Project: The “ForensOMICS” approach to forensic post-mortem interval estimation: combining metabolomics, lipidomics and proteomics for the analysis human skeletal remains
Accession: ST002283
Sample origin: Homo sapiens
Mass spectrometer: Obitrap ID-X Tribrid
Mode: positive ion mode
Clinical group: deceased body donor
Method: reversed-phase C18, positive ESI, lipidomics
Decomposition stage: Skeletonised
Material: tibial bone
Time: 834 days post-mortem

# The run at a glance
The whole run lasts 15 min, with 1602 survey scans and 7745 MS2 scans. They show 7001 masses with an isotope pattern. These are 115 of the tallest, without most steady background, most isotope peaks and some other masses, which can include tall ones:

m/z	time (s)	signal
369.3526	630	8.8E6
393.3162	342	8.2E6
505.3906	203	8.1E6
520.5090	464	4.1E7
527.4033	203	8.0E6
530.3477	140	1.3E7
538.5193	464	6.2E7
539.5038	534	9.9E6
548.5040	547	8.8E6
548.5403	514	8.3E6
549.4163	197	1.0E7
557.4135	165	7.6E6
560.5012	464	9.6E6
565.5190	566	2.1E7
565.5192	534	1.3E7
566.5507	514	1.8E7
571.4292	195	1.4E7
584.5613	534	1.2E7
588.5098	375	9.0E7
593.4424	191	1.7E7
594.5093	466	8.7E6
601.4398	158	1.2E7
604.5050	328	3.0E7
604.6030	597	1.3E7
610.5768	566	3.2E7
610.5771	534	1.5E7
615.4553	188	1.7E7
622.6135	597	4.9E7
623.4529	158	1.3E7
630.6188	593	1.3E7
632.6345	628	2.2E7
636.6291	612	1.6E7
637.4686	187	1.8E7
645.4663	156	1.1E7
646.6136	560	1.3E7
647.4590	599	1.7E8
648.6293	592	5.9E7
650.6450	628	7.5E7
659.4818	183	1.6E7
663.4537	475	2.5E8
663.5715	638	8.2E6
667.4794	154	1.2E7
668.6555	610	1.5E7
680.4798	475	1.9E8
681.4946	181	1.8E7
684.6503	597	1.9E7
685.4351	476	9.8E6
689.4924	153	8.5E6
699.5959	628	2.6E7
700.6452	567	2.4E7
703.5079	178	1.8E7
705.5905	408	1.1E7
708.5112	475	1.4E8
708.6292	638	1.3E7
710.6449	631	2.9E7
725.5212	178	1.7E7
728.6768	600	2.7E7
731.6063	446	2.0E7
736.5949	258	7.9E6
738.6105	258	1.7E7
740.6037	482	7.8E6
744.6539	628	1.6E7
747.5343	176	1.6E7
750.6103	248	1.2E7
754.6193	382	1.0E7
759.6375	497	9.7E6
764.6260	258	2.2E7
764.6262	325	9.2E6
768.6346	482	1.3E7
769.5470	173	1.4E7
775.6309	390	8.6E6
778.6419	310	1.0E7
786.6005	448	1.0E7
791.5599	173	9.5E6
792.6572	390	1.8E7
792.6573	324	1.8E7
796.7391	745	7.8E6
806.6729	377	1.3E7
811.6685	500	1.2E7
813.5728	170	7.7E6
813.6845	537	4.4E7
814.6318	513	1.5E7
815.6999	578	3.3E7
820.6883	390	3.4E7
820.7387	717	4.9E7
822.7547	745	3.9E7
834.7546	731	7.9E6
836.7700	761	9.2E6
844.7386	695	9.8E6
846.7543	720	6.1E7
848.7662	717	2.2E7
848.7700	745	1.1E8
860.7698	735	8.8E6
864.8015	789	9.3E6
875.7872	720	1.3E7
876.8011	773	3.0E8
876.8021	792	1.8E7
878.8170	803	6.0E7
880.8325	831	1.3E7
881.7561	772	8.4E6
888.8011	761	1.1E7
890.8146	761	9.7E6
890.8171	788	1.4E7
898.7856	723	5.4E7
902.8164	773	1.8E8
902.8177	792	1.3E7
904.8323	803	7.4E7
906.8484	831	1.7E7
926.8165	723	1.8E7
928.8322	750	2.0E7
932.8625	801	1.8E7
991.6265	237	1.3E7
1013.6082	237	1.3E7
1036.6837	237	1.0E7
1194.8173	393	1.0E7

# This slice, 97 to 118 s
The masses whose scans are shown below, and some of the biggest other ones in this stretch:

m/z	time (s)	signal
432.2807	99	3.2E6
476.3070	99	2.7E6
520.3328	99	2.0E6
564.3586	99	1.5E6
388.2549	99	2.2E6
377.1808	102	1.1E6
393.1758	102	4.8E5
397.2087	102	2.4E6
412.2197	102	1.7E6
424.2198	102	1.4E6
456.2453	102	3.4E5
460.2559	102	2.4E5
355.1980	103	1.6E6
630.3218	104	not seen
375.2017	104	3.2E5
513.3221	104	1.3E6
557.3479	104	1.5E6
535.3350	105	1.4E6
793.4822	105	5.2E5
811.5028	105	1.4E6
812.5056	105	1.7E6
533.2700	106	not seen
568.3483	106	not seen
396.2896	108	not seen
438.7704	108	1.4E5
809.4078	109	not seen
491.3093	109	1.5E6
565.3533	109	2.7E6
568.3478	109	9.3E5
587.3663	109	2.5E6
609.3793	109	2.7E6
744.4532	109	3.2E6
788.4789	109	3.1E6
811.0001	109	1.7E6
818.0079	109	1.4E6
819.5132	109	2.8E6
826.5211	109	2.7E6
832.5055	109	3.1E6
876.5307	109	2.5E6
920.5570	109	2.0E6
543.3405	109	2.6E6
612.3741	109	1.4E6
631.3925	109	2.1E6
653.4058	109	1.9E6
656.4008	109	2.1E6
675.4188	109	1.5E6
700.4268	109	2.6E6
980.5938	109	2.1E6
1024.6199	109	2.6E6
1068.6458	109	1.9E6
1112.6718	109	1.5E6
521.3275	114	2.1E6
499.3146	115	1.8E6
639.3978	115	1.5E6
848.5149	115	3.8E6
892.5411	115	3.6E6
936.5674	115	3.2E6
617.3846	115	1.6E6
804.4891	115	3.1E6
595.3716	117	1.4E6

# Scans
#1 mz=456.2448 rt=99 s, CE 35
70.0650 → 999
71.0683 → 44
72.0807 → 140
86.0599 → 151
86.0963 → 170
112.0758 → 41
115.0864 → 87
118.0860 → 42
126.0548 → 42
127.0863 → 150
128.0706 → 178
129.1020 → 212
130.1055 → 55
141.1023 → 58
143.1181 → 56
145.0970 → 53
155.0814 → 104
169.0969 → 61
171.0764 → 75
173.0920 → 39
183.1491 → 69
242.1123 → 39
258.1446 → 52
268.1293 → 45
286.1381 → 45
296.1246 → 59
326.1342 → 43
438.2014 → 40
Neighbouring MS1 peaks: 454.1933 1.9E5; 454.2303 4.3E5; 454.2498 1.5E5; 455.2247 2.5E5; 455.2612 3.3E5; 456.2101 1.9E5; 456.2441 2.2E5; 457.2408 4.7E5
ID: Tentative formulas, best first: C20H34N5O7+, score 0.18. By mass alone: 171.0764 C7H11N2O3+, 169.0969 C8H13N2O2+, 155.0814 C7H11N2O2+, 145.0970 C6H13N2O2+, 143.1181 C7H15N2O+, 141.1023 C7H13N2O+, 129.1020 C6H13N2O+, 128.0706 C6H10NO2+, 127.0863 C6H11N2O+, 115.0864 C5H11N2O+, 86.0963 C5H12N+, 86.0599 C4H8NO+, 72.0807 C4H10N+, 70.0650 C4H8N+. Commonly read as 86.0963 (leucine or isoleucine immonium), 70.0650 (proline immonium), though other structures fit.

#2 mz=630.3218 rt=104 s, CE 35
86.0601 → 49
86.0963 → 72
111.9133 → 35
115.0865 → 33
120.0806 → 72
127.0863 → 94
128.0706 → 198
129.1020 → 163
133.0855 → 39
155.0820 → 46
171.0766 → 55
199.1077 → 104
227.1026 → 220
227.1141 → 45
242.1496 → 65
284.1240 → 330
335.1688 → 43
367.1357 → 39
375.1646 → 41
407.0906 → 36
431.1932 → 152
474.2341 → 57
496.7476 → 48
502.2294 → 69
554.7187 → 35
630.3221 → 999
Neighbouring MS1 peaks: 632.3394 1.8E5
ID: By mass alone: 171.0766 C7H11N2O3+, 129.1020 C6H13N2O+, 128.0706 C6H10NO2+, 127.0863 C6H11N2O+, 120.0806 C8H10N+, 115.0865 C5H11N2O+, 86.0963 C5H12N+, 86.0601 C4H8NO+. Commonly read as 120.0806 (phenylalanine immonium), 86.0963 (leucine or isoleucine immonium), though other structures fit.

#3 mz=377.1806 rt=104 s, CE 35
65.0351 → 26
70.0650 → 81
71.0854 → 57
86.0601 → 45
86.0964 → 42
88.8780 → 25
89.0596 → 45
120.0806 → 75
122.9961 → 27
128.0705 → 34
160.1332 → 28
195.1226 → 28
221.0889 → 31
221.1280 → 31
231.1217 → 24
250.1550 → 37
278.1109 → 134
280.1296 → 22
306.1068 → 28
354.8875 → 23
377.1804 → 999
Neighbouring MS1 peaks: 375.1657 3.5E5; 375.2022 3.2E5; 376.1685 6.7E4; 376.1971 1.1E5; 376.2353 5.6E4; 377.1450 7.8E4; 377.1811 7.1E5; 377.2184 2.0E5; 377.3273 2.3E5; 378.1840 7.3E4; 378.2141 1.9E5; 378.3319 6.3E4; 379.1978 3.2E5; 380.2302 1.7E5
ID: Tentative composition C16H26N4NaO5+. A better scan would help confirm this. Confidence 0.74.
Fragment ions: m/z 377.1804 precursor; m/z 306.1068 C12H17N3NaO5+ (loss of C4H9N); m/z 280.1296 C13H18N3O4+ (loss of C3H8NNaO); m/z 278.1109 C11H17N3NaO4+ (loss of C5H9NO); m/z 250.1550 C13H20N3O2+; m/z 231.1217 C10H16N4NaO+; m/z 221.1280 C12H17N2O2+; m/z 221.0889 C9H14N2NaO3+; m/z 195.1226 C8H19O5+; m/z 160.1332 C8H18NO2+; m/z 128.0705 C6H10NO2+; m/z 120.0806 C8H10N+; m/z 89.0596 C4H9O2+; m/z 86.0964 C5H12N+; m/z 86.0601 C4H8NO+; m/z 71.0854 C5H11+; m/z 70.0650 C4H8N+

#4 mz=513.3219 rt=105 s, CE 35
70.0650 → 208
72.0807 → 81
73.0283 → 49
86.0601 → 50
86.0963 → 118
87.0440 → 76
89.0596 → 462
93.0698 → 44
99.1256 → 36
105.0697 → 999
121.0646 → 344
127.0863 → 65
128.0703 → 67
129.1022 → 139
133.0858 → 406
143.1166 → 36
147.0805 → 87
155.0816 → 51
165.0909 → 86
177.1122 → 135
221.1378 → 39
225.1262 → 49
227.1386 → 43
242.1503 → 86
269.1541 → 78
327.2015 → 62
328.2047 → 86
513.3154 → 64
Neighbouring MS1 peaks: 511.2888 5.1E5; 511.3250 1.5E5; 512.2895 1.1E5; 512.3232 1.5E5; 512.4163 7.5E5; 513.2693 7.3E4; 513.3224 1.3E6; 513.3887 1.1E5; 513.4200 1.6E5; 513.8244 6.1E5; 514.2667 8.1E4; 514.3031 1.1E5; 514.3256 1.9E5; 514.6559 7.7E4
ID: By mass alone: 155.0816 C7H11N2O2+, 129.1022 C6H13N2O+, 128.0703 C6H10NO2+, 127.0863 C6H11N2O+, 121.0646 C8H9O+, 105.0697 C8H9+, 89.0596 C4H9O2+, 87.0440 C4H7O2+, 86.0963 C5H12N+, 72.0807 C4H10N+, 70.0650 C4H8N+. Commonly read as 89.0596 (polyethylene glycol unit), 70.0650 (proline immonium), though other structures fit.

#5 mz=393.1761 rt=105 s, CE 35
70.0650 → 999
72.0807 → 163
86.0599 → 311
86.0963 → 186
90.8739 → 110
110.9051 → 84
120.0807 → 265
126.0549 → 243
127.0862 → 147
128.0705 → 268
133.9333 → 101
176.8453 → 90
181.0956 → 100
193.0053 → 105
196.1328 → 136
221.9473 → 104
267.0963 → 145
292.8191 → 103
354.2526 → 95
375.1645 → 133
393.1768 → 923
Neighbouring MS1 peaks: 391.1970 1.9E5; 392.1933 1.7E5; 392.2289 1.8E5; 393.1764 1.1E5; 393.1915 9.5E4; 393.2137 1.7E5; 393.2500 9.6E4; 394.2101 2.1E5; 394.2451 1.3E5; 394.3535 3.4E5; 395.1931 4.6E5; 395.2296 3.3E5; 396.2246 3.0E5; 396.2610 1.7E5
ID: Tentative composition C18H25N4O6+. A better scan would help confirm this. Confidence 0.81. The spectrum may be mixed.
Fragment ions: m/z 393.1768 precursor; m/z 375.1645 C18H23N4O5+ (loss of H2O); m/z 267.0963 C12H15N2O5+; m/z 196.1328 C11H18NO2+; m/z 128.0705 C6H10NO2+; m/z 127.0862 C6H11N2O+; m/z 126.0549 C6H8NO2+; m/z 120.0807 C8H10N+; m/z 86.0963 C5H12N+; m/z 86.0599 C4H8NO+; m/z 72.0807 C4H10N+; m/z 70.0650 C4H8N+

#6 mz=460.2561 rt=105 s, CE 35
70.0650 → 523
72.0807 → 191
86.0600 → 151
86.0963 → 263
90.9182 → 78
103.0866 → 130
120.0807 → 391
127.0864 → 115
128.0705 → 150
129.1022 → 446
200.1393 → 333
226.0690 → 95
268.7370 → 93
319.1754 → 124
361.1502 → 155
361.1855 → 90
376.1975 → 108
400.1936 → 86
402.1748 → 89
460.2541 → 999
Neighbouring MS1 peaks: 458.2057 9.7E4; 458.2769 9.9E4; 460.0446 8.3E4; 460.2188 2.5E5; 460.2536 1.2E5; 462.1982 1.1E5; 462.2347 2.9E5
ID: By mass alone: 129.1022 C6H13N2O+, 128.0705 C6H10NO2+, 127.0864 C6H11N2O+, 120.0807 C8H10N+, 103.0866 C4H11N2O+, 86.0963 C5H12N+, 86.0600 C4H8NO+, 72.0807 C4H10N+, 70.0650 C4H8N+. Commonly read as 120.0807 (phenylalanine immonium), 86.0963 (leucine or isoleucine immonium), 70.0650 (proline immonium), though other structures fit. The spectrum may be mixed.

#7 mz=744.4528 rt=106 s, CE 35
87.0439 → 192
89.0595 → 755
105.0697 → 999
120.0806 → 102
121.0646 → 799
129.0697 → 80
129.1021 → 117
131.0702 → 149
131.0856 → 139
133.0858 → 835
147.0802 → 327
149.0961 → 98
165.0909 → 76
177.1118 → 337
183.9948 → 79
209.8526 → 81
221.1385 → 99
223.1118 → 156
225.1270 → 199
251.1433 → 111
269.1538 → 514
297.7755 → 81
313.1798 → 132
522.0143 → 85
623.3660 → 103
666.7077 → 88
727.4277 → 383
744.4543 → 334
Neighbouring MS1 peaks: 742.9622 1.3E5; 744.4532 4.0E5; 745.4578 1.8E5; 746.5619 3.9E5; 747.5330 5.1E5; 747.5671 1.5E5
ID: Tentative composition C38H66NO13+. Confidence 0.89.
Fragment ions: m/z 744.4543 precursor; m/z 727.4277 C38H63O13+ (loss of NH3); m/z 623.3660 C33H53NO10+•; m/z 313.1798 C20H25O3+; m/z 269.1538 C18H21O2+; m/z 251.1433 C18H19O+; m/z 225.1270 C16H17O+; m/z 223.1118 C16H15O+; m/z 221.1385 C10H21O5+; m/z 177.1118 C8H17O4+; m/z 165.0909 C10H13O2+; m/z 149.0961 C10H13O+; m/z 147.0802 C10H11O+; m/z 131.0856 C10H11+; m/z 131.0702 C6H11O3+; m/z 129.0697 C10H9+; m/z 121.0646 C8H9O+; m/z 105.0697 C8H9+; m/z 89.0595 C4H9O2+; m/z 87.0439 C4H7O2+

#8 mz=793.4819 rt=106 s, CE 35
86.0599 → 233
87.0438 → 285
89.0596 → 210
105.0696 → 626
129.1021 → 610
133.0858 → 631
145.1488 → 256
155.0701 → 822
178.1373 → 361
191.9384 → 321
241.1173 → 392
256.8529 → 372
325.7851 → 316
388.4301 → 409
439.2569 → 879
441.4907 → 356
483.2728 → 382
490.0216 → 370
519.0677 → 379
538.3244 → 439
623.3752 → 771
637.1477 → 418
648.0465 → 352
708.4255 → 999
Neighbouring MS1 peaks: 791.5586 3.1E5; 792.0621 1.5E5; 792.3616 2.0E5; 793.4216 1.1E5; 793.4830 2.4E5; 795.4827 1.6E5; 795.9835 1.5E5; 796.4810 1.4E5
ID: By mass alone: 155.0701 C8H11O3+, 129.1021 C6H13N2O+, 105.0696 C8H9+, 89.0596 C4H9O2+, 87.0438 C4H7O2+, 86.0599 C4H8NO+. Commonly read as 89.0596 (polyethylene glycol unit), though other structures fit.

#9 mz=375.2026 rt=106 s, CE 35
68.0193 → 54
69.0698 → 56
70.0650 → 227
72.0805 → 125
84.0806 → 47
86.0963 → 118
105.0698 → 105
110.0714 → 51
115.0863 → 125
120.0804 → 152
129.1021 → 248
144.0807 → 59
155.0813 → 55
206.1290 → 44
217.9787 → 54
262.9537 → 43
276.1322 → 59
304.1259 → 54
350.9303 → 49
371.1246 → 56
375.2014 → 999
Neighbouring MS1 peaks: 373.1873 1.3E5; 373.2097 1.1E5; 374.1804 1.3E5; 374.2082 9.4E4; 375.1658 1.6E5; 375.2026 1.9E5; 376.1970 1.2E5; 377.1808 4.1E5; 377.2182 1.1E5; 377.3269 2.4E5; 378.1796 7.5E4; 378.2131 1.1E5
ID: By mass alone: 155.0813 C7H11N2O2+, 144.0807 C10H10N+, 129.1021 C6H13N2O+, 120.0804 C8H10N+, 115.0863 C5H11N2O+, 110.0714 C5H8N3+, 105.0698 C8H9+, 86.0963 C5H12N+, 84.0806 C5H10N+, 72.0805 C4H10N+, 70.0650 C4H8N+, 69.0698 C5H9+. Commonly read as 120.0804 (phenylalanine immonium), 110.0714 (histidine immonium), 86.0963 (leucine or isoleucine immonium), though other structures fit.

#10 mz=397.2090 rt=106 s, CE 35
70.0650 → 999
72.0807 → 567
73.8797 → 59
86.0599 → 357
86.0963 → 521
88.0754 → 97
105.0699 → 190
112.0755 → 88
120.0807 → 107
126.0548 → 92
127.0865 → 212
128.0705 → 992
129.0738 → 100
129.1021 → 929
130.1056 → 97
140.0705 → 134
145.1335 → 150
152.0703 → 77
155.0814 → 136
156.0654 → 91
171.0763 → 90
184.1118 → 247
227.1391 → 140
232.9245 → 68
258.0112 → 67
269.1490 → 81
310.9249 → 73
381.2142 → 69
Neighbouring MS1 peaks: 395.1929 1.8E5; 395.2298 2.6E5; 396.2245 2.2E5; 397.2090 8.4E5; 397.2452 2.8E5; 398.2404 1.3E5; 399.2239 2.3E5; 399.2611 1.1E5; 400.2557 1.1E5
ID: By mass alone: 171.0763 C7H11N2O3+, 156.0654 C7H10NO3+, 155.0814 C7H11N2O2+, 152.0703 C8H10NO2+, 145.1335 C7H17N2O+, 140.0705 C7H10NO2+, 129.1021 C6H13N2O+, 128.0705 C6H10NO2+, 127.0865 C6H11N2O+, 126.0548 C6H8NO2+, 120.0807 C8H10N+, 112.0755 C6H10NO+, 105.0699 C8H9+, 88.0754 C4H10NO+, 86.0963 C5H12N+, 86.0599 C4H8NO+, 72.0807 C4H10N+, 70.0650 C4H8N+. Commonly read as 86.0963 (leucine or isoleucine immonium), 70.0650 (proline immonium), though other structures fit.

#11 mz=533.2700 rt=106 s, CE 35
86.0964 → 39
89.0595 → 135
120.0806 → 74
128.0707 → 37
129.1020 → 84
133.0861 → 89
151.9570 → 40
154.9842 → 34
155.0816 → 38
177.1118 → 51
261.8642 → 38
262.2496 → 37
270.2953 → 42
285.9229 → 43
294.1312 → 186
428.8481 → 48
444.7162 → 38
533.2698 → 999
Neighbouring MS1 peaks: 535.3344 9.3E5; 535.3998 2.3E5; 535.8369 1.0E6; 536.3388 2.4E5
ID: Tentative formulas, best first: C24H41N2O11+, score 0.19. By mass alone: 155.0816 C7H11N2O2+, 129.1020 C6H13N2O+, 128.0707 C6H10NO2+, 120.0806 C8H10N+, 89.0595 C4H9O2+, 86.0964 C5H12N+. Commonly read as 120.0806 (phenylalanine immonium), 89.0595 (polyethylene glycol unit), 86.0964 (leucine or isoleucine immonium), though other structures fit.

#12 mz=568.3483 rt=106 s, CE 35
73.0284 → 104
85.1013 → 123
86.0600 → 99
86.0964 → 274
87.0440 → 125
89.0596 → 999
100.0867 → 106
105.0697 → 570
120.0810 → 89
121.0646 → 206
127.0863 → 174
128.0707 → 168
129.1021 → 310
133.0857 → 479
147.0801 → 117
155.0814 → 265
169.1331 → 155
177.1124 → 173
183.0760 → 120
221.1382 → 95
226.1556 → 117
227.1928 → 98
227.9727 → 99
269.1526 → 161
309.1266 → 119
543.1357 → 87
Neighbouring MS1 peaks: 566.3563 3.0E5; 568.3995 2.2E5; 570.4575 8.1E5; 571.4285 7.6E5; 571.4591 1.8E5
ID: The ion is C30H50NO9+. Confidence 0.94.
Fragment ions: m/z 309.1266 C23H17O+; m/z 269.1526 C18H21O2+; m/z 221.1382 C10H21O5+; m/z 177.1124 C8H17O4+; m/z 147.0801 C10H11O+; m/z 121.0646 C8H9O+; m/z 105.0697 C8H9+; m/z 89.0596 C4H9O2+; m/z 87.0440 C4H7O2+; m/z 85.1013 C6H13+; m/z 73.0284 C3H5O2+

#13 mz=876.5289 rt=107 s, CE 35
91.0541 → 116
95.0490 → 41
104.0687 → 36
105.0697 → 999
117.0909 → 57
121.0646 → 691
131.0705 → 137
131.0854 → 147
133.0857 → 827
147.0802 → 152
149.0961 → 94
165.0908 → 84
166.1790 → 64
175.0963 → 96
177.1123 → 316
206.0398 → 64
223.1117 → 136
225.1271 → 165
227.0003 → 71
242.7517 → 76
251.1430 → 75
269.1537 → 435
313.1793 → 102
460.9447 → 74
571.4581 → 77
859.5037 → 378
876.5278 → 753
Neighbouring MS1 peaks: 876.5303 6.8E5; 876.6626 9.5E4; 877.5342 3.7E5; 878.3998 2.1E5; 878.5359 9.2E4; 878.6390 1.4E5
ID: Ion C44H78NO16+, likely [M+NH4]+ of C44H74O16; structure open. Confidence 0.70.
Ranked candidates for C44H74O16 [M+NH4]+: OCCOCCOCCOCCOCCOCCOCCOCCOCCOCCOCCOCCOCCOCCOCCOc1ccc(CCc2ccccc2)cc1 (in silico) 6%; CC(c1ccccc1)c1ccc(OCCOCCOCCOCCOCCOCCOCCOCCOCCOCCOCCOCCOCCOCCOCCO)cc1 (in silico) 4%; something else 90%
Fragment ions: m/z 876.5278 precursor; m/z 859.5037 C44H75O16+ (loss of NH3); m/z 313.1793 C20H25O3+; m/z 269.1537 C18H21O2+; m/z 251.1430 C18H19O+; m/z 225.1271 C16H17O+; m/z 223.1117 C16H15O+; m/z 177.1123 C8H17O4+; m/z 175.0963 C8H15O4+; m/z 165.0908 C10H13O2+; m/z 149.0961 C10H13O+; m/z 147.0802 C10H11O+; m/z 131.0854 C10H11+; m/z 131.0705 C6H11O3+; m/z 121.0646 C8H9O+; m/z 117.0909 C6H13O2+; m/z 105.0697 C8H9+; m/z 95.0490 C6H7O+; m/z 91.0541 C7H7+

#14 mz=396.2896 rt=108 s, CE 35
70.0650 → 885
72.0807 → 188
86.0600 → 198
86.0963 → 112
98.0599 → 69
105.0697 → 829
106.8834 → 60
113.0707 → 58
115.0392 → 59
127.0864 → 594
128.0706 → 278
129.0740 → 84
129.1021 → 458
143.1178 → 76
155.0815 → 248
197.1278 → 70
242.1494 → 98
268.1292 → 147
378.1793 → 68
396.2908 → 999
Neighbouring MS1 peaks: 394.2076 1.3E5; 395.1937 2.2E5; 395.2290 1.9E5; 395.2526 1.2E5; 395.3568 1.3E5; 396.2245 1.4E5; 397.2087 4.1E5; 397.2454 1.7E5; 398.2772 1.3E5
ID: By mass alone: 155.0815 C7H11N2O2+, 143.1178 C7H15N2O+, 129.1021 C6H13N2O+, 128.0706 C6H10NO2+, 127.0864 C6H11N2O+, 115.0392 C5H7O3+, 113.0707 C5H9N2O+, 105.0697 C8H9+, 98.0599 C5H8NO+, 86.0963 C5H12N+, 86.0600 C4H8NO+, 72.0807 C4H10N+, 70.0650 C4H8N+. Commonly read as 70.0650 (proline immonium), though other structures fit.

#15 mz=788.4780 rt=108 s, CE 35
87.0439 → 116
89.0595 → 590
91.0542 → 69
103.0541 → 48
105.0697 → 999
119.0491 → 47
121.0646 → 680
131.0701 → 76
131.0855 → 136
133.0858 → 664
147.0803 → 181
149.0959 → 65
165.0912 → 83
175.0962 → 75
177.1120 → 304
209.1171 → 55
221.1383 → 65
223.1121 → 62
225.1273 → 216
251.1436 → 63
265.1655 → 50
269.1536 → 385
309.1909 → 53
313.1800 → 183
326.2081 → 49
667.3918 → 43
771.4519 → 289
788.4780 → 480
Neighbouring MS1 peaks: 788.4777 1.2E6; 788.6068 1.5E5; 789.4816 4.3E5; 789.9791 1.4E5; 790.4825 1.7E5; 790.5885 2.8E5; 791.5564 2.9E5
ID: Ion C40H70NO14+, likely [M+NH4]+ of C40H66O14; structure open. Confidence 0.78.
Fragment ions: m/z 788.4780 precursor; m/z 771.4519 C40H67O14+ (loss of NH3); m/z 313.1800 C20H25O3+; m/z 309.1909 C14H29O7+; m/z 269.1536 C18H21O2+; m/z 251.1436 C18H19O+; m/z 225.1273 C16H17O+; m/z 223.1121 C16H15O+; m/z 221.1383 C10H21O5+; m/z 209.1171 C12H17O3+; m/z 177.1120 C8H17O4+; m/z 175.0962 C8H15O4+; m/z 165.0912 C10H13O2+; m/z 149.0959 C10H13O+; m/z 147.0803 C10H11O+; m/z 131.0855 C10H11+; m/z 131.0701 C6H11O3+; m/z 121.0646 C8H9O+; m/z 119.0491 C8H7O+; m/z 105.0697 C8H9+; m/z 103.0541 C8H7+; m/z 91.0542 C7H7+; m/z 89.0595 C4H9O2+; m/z 87.0439 C4H7O2+

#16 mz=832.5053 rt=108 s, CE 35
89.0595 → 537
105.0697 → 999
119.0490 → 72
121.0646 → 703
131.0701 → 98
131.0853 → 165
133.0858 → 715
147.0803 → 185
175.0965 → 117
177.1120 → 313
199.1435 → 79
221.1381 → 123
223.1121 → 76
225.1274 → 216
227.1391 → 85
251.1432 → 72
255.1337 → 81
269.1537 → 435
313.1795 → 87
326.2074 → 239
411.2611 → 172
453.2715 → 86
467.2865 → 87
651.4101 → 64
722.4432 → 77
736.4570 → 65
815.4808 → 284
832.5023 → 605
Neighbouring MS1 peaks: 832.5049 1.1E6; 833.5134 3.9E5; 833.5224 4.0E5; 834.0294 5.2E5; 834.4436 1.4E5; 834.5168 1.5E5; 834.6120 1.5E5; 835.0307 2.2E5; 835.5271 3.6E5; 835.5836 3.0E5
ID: Ion C42H74NO15+, likely [M+NH4]+ of C42H70O15; structure open. Confidence 0.80.
Fragment ions: m/z 832.5023 precursor; m/z 815.4808 C42H71O15+ (loss of NH3); m/z 651.4101 C36H59O10+; m/z 411.2611 C22H37NO6+•; m/z 326.2074 C18H30O5+•; m/z 313.1795 C20H25O3+; m/z 269.1537 C18H21O2+; m/z 251.1432 C18H19O+; m/z 225.1274 C16H17O+; m/z 223.1121 C16H15O+; m/z 221.1381 C10H21O5+; m/z 177.1120 C8H17O4+; m/z 175.0965 C8H15O4+; m/z 147.0803 C10H11O+; m/z 131.0853 C10H11+; m/z 131.0701 C6H11O3+; m/z 121.0646 C8H9O+; m/z 119.0490 C8H7O+; m/z 105.0697 C8H9+; m/z 89.0595 C4H9O2+

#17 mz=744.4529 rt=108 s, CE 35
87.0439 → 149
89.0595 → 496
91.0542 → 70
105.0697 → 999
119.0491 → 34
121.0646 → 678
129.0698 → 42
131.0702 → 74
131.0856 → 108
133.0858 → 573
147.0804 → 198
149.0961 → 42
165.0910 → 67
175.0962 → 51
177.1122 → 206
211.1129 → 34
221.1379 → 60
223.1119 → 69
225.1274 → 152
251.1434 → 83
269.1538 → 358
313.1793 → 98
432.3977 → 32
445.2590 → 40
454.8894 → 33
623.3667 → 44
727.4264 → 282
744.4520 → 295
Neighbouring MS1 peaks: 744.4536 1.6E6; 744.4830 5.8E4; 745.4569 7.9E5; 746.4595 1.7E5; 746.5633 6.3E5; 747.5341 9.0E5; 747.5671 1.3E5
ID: Ion C38H66NO13+, likely [M+NH4]+ of C38H62O13; structure open. Confidence 0.89.
Fragment ions: m/z 744.4520 precursor; m/z 727.4264 C38H63O13+ (loss of NH3); m/z 313.1793 C20H25O3+; m/z 269.1538 C18H21O2+; m/z 251.1434 C18H19O+; m/z 225.1274 C16H17O+; m/z 223.1119 C16H15O+; m/z 221.1379 C10H21O5+; m/z 177.1122 C8H17O4+; m/z 175.0962 C8H15O4+; m/z 165.0910 C10H13O2+; m/z 149.0961 C10H13O+; m/z 147.0804 C10H11O+; m/z 131.0856 C10H11+; m/z 131.0702 C6H11O3+; m/z 129.0698 C10H9+; m/z 121.0646 C8H9O+; m/z 105.0697 C8H9+; m/z 91.0542 C7H7+; m/z 89.0595 C4H9O2+; m/z 87.0439 C4H7O2+

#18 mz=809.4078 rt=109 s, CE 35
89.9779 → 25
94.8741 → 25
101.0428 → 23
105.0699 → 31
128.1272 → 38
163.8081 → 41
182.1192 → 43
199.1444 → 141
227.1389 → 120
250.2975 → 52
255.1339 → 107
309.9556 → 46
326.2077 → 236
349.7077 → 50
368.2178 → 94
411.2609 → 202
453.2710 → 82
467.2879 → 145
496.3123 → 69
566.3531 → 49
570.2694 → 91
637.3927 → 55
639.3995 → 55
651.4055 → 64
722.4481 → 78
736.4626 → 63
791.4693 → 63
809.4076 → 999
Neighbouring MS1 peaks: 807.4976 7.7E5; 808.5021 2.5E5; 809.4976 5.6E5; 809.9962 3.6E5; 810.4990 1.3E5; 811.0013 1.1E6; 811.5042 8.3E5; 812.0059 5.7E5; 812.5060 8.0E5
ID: Tentative composition C40H66KO14+. Another ion of the same compound would help confirm this.

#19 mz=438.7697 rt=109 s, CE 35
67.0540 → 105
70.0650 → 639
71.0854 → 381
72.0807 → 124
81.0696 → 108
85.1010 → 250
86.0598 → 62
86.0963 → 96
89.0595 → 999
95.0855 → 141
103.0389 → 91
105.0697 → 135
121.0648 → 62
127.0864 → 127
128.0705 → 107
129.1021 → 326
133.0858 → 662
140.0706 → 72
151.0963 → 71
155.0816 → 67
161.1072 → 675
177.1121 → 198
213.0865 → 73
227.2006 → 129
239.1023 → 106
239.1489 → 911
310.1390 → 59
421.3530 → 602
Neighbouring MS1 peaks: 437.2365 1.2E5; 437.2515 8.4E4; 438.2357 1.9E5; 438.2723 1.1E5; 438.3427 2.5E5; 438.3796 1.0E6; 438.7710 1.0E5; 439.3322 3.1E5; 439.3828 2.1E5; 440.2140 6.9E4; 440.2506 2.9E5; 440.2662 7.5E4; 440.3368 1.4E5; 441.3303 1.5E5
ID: By mass alone: 161.1072 C10H13N2+, 155.0816 C7H11N2O2+, 151.0963 C6H15O4+, 140.0706 C7H10NO2+, 129.1021 C6H13N2O+, 128.0705 C6H10NO2+, 127.0864 C6H11N2O+, 121.0648 C8H9O+, 105.0697 C8H9+, 103.0389 C4H7O3+, 95.0855 C7H11+, 89.0595 C4H9O2+, 86.0963 C5H12N+, 86.0598 C4H8NO+, 85.1010 C6H13+, 81.0696 C6H9+, 72.0807 C4H10N+, 71.0854 C5H11+, 70.0650 C4H8N+, 67.0540 C5H7+. Commonly read as 89.0595 (polyethylene glycol unit), 70.0650 (proline immonium), though other structures fit. The spectrum may be mixed.

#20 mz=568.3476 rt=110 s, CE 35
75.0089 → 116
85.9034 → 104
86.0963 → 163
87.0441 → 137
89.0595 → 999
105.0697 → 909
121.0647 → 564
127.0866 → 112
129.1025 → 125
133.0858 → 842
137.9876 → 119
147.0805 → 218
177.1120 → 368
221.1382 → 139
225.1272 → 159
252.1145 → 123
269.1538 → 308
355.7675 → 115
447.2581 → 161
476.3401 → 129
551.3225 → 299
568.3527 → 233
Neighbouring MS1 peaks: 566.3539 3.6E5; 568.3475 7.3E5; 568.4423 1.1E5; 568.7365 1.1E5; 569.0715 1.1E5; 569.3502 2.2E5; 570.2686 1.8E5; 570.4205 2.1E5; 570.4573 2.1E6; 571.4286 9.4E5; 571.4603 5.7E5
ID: The ion is C30H50NO9+. Confidence 0.92.
Fragment ions: m/z 568.3527 precursor; m/z 551.3225 C30H47O9+ (loss of NH3); m/z 447.2581 C22H39O9+; m/z 269.1538 C18H21O2+; m/z 252.1145 C17H16O2+•; m/z 225.1272 C16H17O+; m/z 221.1382 C10H21O5+; m/z 177.1120 C8H17O4+; m/z 147.0805 C10H11O+; m/z 121.0647 C8H9O+; m/z 105.0697 C8H9+; m/z 89.0595 C4H9O2+; m/z 87.0441 C4H7O2+

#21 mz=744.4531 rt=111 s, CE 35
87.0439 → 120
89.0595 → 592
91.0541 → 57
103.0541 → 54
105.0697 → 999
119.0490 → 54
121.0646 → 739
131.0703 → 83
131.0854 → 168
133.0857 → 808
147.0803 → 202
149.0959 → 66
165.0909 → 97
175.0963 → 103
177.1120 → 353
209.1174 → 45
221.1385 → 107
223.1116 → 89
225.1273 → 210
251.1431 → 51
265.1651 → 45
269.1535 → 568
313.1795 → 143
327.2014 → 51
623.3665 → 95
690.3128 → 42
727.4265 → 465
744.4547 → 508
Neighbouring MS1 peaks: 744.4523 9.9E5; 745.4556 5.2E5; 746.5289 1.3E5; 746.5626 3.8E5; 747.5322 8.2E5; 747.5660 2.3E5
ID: Ion C38H66NO13+, likely [M+NH4]+ of C38H62O13; structure open. Confidence 0.89.
Fragment ions: m/z 744.4547 precursor; m/z 727.4265 C38H63O13+ (loss of NH3); m/z 327.2014 C14H31O8+; m/z 313.1795 C20H25O3+; m/z 269.1535 C18H21O2+; m/z 265.1651 C12H25O6+; m/z 251.1431 C18H19O+; m/z 225.1273 C16H17O+; m/z 223.1116 C16H15O+; m/z 221.1385 C10H21O5+; m/z 209.1174 C12H17O3+; m/z 177.1120 C8H17O4+; m/z 175.0963 C8H15O4+; m/z 165.0909 C10H13O2+; m/z 149.0959 C10H13O+; m/z 147.0803 C10H11O+; m/z 131.0854 C10H11+; m/z 131.0703 C6H11O3+; m/z 121.0646 C8H9O+; m/z 119.0490 C8H7O+; m/z 105.0697 C8H9+; m/z 103.0541 C8H7+; m/z 91.0541 C7H7+; m/z 89.0595 C4H9O2+; m/z 87.0439 C4H7O2+

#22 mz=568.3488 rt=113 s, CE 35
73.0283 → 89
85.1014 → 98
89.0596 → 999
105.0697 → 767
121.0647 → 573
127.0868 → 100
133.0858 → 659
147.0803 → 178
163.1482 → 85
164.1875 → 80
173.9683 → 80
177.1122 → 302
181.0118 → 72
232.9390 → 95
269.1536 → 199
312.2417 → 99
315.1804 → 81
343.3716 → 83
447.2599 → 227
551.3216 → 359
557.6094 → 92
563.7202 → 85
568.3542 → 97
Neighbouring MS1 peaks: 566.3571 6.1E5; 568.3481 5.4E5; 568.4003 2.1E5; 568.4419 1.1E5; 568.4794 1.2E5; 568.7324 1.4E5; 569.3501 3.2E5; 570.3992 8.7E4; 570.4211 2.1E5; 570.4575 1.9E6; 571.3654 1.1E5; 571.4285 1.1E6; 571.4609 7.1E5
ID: Ion C30H50NO9+, likely [M+NH4]+ of C30H46O9; structure open. Confidence 0.91.
Ranked candidates for C30H46O9 [M+NH4]+: CC(c1ccccc1)c1ccc(OCCOCCOCCOCCOCCOCCOCCOCCO)cc1 (in silico) 17%; something else 83%
Fragment ions: m/z 551.3216 C30H47O9+ (loss of NH3); m/z 447.2599 C22H39O9+; m/z 315.1804 C16H27O6+; m/z 269.1536 C18H21O2+; m/z 177.1122 C8H17O4+; m/z 163.1482 C12H19+; m/z 147.0803 C10H11O+; m/z 121.0647 C8H9O+; m/z 105.0697 C8H9+; m/z 89.0596 C4H9O2+; m/z 85.1014 C6H13+; m/z 73.0283 C3H5O2+

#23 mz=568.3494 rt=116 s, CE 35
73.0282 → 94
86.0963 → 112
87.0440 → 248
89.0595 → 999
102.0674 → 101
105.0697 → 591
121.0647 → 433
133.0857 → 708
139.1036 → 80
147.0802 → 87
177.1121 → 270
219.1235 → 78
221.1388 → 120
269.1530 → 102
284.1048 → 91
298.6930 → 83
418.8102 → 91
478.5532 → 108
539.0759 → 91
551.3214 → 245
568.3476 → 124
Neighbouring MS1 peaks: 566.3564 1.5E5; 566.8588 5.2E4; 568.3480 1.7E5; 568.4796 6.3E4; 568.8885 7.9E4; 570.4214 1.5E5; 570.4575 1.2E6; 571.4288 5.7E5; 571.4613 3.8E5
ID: Ion C30H50NO9+, likely [M+NH4]+ of C30H46O9; structure open. Confidence 0.92.
Ranked candidates for C30H46O9 [M+NH4]+: CC(c1ccccc1)c1ccc(OCCOCCOCCOCCOCCOCCOCCOCCO)cc1 (in silico) 17%; something else 83%
Fragment ions: m/z 568.3476 precursor; m/z 551.3214 C30H47O9+ (loss of NH3); m/z 269.1530 C18H21O2+; m/z 221.1388 C10H21O5+; m/z 177.1121 C8H17O4+; m/z 147.0802 C10H11O+; m/z 121.0647 C8H9O+; m/z 105.0697 C8H9+; m/z 89.0595 C4H9O2+; m/z 87.0440 C4H7O2+; m/z 73.0282 C3H5O2+

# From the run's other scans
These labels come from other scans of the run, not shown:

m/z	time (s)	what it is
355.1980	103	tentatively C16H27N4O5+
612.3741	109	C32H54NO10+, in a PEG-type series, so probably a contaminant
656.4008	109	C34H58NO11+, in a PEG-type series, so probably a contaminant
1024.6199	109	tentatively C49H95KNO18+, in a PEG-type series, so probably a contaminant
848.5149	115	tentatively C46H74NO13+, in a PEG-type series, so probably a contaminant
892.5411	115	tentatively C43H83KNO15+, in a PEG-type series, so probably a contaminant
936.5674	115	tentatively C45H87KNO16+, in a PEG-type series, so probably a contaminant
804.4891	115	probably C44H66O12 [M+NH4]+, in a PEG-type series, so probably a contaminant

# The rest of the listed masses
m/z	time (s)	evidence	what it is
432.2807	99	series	probably a PEG-type polymer or detergent, one of a series 44.026 Da apart in neutral mass
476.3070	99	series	probably a PEG-type polymer or detergent, one of a series 44.026 Da apart in neutral mass
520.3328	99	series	probably a PEG-type polymer or detergent, one of a series 44.026 Da apart in neutral mass
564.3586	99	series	probably a PEG-type polymer or detergent, one of a series 44.026 Da apart in neutral mass
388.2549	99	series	probably a PEG-type polymer or detergent, one of a series 44.026 Da apart in neutral mass
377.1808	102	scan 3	tentatively C16H26N4NaO5+
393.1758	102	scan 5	tentatively C18H25N4O6+ (the spectrum may be mixed)
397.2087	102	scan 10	unassigned
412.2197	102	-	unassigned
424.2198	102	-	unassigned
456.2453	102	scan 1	unassigned
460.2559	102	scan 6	unassigned
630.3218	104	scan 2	unassigned
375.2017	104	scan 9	unassigned
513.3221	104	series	probably a PEG-type polymer or detergent, one of a series 44.026 Da apart in neutral mass
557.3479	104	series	probably a PEG-type polymer or detergent, one of a series 44.026 Da apart in neutral mass
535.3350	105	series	probably a PEG-type polymer or detergent, one of a series 44.026 Da apart in neutral mass
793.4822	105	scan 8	unassigned
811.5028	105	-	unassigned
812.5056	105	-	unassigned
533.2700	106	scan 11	unassigned
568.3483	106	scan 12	C30H50NO9+ (not in the survey scan, so doubtful)
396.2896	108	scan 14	unassigned
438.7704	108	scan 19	unassigned
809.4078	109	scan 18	tentatively C40H66KO14+ (not in the survey scan, so doubtful)
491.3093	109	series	probably a PEG-type polymer or detergent, one of a series 44.026 Da apart in neutral mass
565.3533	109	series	probably a PEG-type polymer or detergent, one of a series 44.026 Da apart in neutral mass
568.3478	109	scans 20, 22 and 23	probably C30H46O9 [M+NH4]+, in a PEG-type series, so probably a contaminant
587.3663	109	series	probably a PEG-type polymer or detergent, one of a series 44.026 Da apart in neutral mass
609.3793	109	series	probably a PEG-type polymer or detergent, one of a series 44.026 Da apart in neutral mass
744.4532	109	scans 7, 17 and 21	probably C38H62O13 [M+NH4]+, in a PEG-type series, so probably a contaminant
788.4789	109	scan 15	probably C40H66O14 [M+NH4]+, in a PEG-type series, so probably a contaminant
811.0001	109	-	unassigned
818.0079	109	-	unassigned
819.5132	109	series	probably a PEG-type polymer or detergent, one of a series 44.026 Da apart in neutral mass
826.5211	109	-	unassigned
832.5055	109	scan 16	probably C42H70O15 [M+NH4]+, in a PEG-type series, so probably a contaminant
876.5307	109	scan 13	probably C44H74O16 [M+NH4]+, in a PEG-type series, so probably a contaminant
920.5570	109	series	probably a PEG-type polymer or detergent, one of a series 44.026 Da apart in neutral mass
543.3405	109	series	probably a PEG-type polymer or detergent, one of a series 44.026 Da apart in neutral mass
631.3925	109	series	probably a PEG-type polymer or detergent, one of a series 44.026 Da apart in neutral mass
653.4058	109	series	probably a PEG-type polymer or detergent, one of a series 44.026 Da apart in neutral mass
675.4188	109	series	probably a PEG-type polymer or detergent, one of a series 44.026 Da apart in neutral mass
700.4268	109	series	probably a PEG-type polymer or detergent, one of a series 44.026 Da apart in neutral mass
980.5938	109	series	probably a PEG-type polymer or detergent, one of a series 44.026 Da apart in neutral mass
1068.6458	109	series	probably a PEG-type polymer or detergent, one of a series 44.026 Da apart in neutral mass
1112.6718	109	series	probably a PEG-type polymer or detergent, one of a series 44.026 Da apart in neutral mass
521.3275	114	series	probably a PEG-type polymer or detergent, one of a series 44.026 Da apart in neutral mass
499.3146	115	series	probably a PEG-type polymer or detergent, one of a series 44.026 Da apart in neutral mass
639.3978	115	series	probably a PEG-type polymer or detergent, one of a series 44.026 Da apart in neutral mass
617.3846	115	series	probably a PEG-type polymer or detergent, one of a series 44.026 Da apart in neutral mass
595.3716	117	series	probably a PEG-type polymer or detergent, one of a series 44.026 Da apart in neutral mass